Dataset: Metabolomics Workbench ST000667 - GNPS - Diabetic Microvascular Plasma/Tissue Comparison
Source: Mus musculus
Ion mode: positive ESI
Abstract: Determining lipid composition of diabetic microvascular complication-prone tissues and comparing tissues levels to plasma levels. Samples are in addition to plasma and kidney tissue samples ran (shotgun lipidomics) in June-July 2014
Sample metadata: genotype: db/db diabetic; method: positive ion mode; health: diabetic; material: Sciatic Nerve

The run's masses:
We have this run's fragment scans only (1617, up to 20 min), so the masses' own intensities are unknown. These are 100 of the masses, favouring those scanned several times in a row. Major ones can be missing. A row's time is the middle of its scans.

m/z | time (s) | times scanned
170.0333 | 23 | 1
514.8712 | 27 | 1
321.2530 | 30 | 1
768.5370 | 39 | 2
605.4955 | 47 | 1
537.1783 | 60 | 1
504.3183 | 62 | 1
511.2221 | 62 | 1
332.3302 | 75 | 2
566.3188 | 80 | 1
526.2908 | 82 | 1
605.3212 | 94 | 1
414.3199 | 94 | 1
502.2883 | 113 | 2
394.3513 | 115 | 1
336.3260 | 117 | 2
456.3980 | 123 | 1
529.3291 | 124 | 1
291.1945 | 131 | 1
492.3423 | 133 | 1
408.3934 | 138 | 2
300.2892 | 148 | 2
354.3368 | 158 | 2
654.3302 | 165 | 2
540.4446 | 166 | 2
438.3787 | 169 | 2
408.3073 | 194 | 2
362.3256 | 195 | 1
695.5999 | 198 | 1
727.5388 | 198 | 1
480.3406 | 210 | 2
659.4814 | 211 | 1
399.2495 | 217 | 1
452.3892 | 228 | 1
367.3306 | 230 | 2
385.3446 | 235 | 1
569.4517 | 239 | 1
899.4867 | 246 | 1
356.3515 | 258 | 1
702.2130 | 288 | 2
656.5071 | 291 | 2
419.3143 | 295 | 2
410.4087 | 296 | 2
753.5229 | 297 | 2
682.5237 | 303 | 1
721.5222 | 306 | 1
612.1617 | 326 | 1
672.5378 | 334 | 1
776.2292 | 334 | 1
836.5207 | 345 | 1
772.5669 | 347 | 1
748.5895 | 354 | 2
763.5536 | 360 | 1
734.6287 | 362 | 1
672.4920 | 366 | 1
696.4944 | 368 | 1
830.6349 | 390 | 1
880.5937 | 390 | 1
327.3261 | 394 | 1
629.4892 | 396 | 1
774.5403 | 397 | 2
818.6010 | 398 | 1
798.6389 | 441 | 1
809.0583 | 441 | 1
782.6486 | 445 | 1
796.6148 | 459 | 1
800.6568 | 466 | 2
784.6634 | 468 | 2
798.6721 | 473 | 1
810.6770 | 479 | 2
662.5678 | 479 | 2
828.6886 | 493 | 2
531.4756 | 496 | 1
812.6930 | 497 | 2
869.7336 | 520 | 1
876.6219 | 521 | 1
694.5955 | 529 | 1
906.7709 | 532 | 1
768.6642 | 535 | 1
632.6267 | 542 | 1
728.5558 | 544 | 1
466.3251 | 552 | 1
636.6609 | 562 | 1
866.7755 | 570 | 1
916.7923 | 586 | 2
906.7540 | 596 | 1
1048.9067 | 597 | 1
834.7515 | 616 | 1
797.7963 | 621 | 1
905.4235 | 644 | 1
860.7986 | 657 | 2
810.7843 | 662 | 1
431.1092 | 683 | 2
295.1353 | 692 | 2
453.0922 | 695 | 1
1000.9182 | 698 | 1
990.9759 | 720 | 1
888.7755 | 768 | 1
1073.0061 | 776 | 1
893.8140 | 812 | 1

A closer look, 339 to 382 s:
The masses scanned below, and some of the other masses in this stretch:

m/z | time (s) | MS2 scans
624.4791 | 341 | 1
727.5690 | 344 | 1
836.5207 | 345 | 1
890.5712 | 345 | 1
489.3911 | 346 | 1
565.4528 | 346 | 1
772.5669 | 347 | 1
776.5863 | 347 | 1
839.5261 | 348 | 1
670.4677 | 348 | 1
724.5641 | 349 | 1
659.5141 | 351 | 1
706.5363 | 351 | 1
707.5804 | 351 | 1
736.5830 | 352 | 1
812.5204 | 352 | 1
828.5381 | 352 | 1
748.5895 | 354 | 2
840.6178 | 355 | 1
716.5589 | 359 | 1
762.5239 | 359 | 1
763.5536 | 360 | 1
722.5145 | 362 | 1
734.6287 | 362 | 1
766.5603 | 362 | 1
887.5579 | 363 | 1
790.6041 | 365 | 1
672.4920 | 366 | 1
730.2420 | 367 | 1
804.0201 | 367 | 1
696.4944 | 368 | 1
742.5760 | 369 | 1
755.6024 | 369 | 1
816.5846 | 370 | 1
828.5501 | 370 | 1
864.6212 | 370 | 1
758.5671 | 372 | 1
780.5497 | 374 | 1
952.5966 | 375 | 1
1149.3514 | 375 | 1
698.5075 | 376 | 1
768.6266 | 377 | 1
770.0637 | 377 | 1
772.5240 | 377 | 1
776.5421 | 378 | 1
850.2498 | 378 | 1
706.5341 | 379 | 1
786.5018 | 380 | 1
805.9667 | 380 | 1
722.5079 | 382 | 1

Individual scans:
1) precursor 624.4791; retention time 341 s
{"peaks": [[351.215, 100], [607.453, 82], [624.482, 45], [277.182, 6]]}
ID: Best ion formula, uncertain: C36H66NO7+.
Peak formulas, by exact mass:
  277.182 C17H25O3+
  351.215 C20H31O5+
  607.453 C36H63O7+ loss of NH3
  624.482 C36H66NO7+ precursor

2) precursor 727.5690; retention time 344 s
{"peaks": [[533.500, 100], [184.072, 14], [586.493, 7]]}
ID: Ranked ion formulas (unconfirmed): C41H80N2O6P+, score 0.24.

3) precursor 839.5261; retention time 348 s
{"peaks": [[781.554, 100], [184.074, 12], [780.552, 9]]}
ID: Best ion formula, uncertain: C48H72N4NaO7+. This ion alone may not settle the call. Much of the strong signal is not assigned to this ion.

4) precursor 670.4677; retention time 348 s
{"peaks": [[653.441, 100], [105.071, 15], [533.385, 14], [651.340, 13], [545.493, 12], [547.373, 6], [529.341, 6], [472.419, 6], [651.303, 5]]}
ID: Tentatively CCCCCCCCCCCCCCCCCC(=O)OCC(O)C1OC(c2ccc(C)cc2)OC2COC(c3ccc(C)cc3)OC21 or a related isomer (C40H60O7, [M+NH4]+).
Peak formulas, by exact mass:
  105.071 C8H9+
  472.419 C31H54NO2+ loss of C9H10O5
  533.385 C32H53O6+ loss of C8H11NO
  653.441 C40H61O7+ loss of NH3

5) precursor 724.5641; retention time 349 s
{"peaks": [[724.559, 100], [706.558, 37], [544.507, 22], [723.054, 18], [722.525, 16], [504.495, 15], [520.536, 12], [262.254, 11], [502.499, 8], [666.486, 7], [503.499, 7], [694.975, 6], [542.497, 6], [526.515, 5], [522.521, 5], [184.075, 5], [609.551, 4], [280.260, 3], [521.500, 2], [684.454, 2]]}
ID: Neutral losses: H2O to 706.558, C6H12O6 to 544.507.

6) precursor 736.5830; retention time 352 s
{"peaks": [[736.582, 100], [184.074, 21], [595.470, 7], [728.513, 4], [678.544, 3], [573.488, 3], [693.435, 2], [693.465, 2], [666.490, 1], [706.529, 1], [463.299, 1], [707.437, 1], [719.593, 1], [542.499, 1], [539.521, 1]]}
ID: Ranked ion formulas (unconfirmed): C47H78NO5+, score 0.36.

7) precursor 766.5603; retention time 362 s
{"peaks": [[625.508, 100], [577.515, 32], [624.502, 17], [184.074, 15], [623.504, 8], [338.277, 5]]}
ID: Best ion formula, uncertain: C40H81NO10P+.
Peak formulas, by exact mass:
  184.074 C5H15NO4P+
  623.504 C34H72O7P+ loss of C6H9NO3
  625.508 C37H69O7+

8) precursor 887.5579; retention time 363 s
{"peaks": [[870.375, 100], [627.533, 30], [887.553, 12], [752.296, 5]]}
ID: Composition C47H84O13P+; not identified further. Much of the strong signal is not assigned to this ion.

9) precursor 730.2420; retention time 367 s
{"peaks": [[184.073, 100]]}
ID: Unknown.

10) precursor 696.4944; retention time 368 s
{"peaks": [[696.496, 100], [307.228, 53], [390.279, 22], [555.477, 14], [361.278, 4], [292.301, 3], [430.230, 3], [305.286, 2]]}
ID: A weak lead: PE O-34:5, C39H70NO7P, [M+H]+.
Peak formulas, by exact mass:
  292.301 C20H38N+
  305.286 C21H37O+
  307.228 C19H31O3+
  390.279 C20H41NO4P+
  555.477 C37H63O3+ loss of C2H8NO4P
  696.496 C39H71NO7P+ precursor

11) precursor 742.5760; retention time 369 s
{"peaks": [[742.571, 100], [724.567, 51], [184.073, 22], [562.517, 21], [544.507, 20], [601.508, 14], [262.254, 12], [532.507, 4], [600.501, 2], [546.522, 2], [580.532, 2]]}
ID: Ranked ion formulas (unconfirmed): C42H81NO7P+, score 0.23; C49H76NO4+, score 0.15. Neutral losses: H2O to 724.567, C6H12O6 to 562.517.

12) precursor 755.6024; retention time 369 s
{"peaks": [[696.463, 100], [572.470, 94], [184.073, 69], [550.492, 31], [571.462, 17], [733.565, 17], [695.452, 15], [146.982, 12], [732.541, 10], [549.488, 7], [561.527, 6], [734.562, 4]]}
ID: Composition C43H84N2O6P+; not identified further. Likely class: Sphingolipids.
Peak formulas, by exact mass:
  184.073 C5H15NO4P+
  571.462 C32H64N2O4P+ loss of C11H20O2

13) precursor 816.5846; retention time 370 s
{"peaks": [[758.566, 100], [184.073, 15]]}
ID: Likely the lipid PC O-40:8 (C48H82NO7P, [M+H]+).
Peak formulas, by exact mass:
  184.073 C5H15NO4P+

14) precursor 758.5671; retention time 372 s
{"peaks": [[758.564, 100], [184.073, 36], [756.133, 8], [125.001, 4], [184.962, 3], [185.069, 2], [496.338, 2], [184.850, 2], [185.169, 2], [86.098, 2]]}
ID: [M+H]+ of PC 34:2, C42H80NO8P (rule-based lipid annotation).
Peak formulas, by exact mass:
  125.001 C2H6O4P+
  184.073 C5H15NO4P+
  496.338 C24H51NO7P+
  758.564 C42H81NO8P+ precursor

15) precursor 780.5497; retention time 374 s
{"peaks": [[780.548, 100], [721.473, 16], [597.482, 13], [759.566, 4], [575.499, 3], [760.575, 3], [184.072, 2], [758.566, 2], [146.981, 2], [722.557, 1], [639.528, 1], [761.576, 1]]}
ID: Comes out with scan 14, and the two masses fit one molecule, C42H80NO8P, as [M+H]+ there and [M+Na]+ here. Likely the lipid PC 34:2 (C42H80NO8P, [M+Na]+). This ion alone may not settle the call.
Peak formulas, by exact mass:
  721.473 C39H71NaO8P+ loss of C3H9N
  780.548 C42H80NNaO8P+ precursor

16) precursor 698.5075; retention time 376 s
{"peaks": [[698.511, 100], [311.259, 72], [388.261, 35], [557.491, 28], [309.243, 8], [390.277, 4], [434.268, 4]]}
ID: A weak lead: PE O-34:4, C39H72NO7P, [M+H]+.
Peak formulas, by exact mass:
  309.243 C19H33O3+
  311.259 C19H35O3+
  388.261 C20H39NO4P+
  390.277 C20H41NO4P+
  434.268 C21H41NO6P+
  557.491 C37H65O3+ loss of C2H8NO4P
  698.511 C39H73NO7P+ precursor

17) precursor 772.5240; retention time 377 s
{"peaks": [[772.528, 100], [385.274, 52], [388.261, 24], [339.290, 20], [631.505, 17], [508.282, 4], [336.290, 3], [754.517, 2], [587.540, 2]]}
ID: Likely the lipid PE O-40:9 (C45H74NO7P, [M+H]+).
Peak formulas, by exact mass:
  336.290 C21H38NO2+
  339.290 C21H39O3+
  388.261 C20H39NO4P+
  508.282 C27H43NO6P+
  587.540 C39H71O3+ loss of C6H4NO4P
  754.517 C45H73NO6P+ loss of H2O
  772.528 C45H75NO7P+ precursor

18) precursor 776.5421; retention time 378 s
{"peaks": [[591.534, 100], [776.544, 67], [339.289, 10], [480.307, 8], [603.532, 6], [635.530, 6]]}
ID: Level 3: PS 35:1 | C41H78NO10P | [M+H]+. Sum composition; the individual chains are not resolved.
Peak formulas, by exact mass:
  339.289 C21H39O3+
  480.307 C23H47NO7P+
  591.534 C38H71O4+ loss of C3H8NO6P
  635.530 C39H71O6+ loss of C2H8NO4P
  776.544 C41H79NO10P+ precursor

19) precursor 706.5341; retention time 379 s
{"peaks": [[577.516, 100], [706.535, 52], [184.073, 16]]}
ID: A weak lead: PC 30:0, C38H76NO8P, [M+H]+.
Peak formulas, by exact mass:
  184.073 C5H15NO4P+
  706.535 C38H77NO8P+ precursor

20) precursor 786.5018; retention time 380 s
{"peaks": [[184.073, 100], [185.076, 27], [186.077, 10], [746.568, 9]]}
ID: Best ion formula, uncertain: C43H74NNaO8P+. This scan alone may not settle the call.

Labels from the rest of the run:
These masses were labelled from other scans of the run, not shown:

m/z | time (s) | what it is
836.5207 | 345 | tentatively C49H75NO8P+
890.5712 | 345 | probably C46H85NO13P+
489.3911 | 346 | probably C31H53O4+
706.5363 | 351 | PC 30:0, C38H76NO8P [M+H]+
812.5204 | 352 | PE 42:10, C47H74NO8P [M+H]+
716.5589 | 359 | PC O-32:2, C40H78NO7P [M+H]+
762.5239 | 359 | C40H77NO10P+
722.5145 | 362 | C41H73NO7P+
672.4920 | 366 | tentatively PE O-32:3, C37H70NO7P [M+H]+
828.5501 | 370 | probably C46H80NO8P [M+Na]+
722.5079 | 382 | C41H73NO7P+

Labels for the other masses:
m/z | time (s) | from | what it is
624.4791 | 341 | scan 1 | tentatively C36H66NO7+
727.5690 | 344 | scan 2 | unknown
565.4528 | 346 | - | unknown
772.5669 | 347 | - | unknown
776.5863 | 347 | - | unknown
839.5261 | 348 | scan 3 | tentatively C48H72N4NaO7+ (the spectrum may be mixed)
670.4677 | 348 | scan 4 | tentatively CCCCCCCCCCCCCCCCCC(=O)OCC(O)C1OC(c2ccc(C)cc2)OC2COC(c3ccc(C)cc3)OC21 or an isomer, C40H60O7 [M+NH4]+, usually a lab contaminant
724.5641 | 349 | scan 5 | unknown
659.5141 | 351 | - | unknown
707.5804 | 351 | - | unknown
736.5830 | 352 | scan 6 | unknown
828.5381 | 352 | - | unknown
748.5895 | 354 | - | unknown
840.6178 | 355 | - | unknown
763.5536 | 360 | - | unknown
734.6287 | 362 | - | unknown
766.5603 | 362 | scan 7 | tentatively C40H81NO10P+
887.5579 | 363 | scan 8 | probably C47H84O13P+ (the spectrum may be mixed)
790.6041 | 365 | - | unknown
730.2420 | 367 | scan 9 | unknown
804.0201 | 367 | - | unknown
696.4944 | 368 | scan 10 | tentatively PE O-34:5, C39H70NO7P [M+H]+
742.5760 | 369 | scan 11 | unknown
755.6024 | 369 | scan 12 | C43H84N2O6P+
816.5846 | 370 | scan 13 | likely PC O-40:8, C48H82NO7P [M+H]+
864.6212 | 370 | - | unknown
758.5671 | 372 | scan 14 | PC 34:2, C42H80NO8P [M+H]+
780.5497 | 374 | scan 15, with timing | probably [M+Na]+ of the molecule that gives 758.5671 (PC 34:2)
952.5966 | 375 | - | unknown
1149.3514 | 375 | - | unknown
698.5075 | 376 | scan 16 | tentatively PE O-34:4, C39H72NO7P [M+H]+
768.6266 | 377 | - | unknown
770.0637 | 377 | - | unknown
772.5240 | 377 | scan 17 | likely PE O-40:9, C45H74NO7P [M+H]+
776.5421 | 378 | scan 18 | PS 35:1, C41H78NO10P [M+H]+
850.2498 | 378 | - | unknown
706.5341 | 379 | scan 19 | tentatively PC 30:0, C38H76NO8P [M+H]+
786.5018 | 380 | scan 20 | tentatively C43H74NNaO8P+
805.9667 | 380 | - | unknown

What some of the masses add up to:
- At 372 s, 2 masses probably come from one molecule, PC 34:2 (C42H80NO8P): 758.5671 [M+H]+ and 780.5497 [M+Na]+.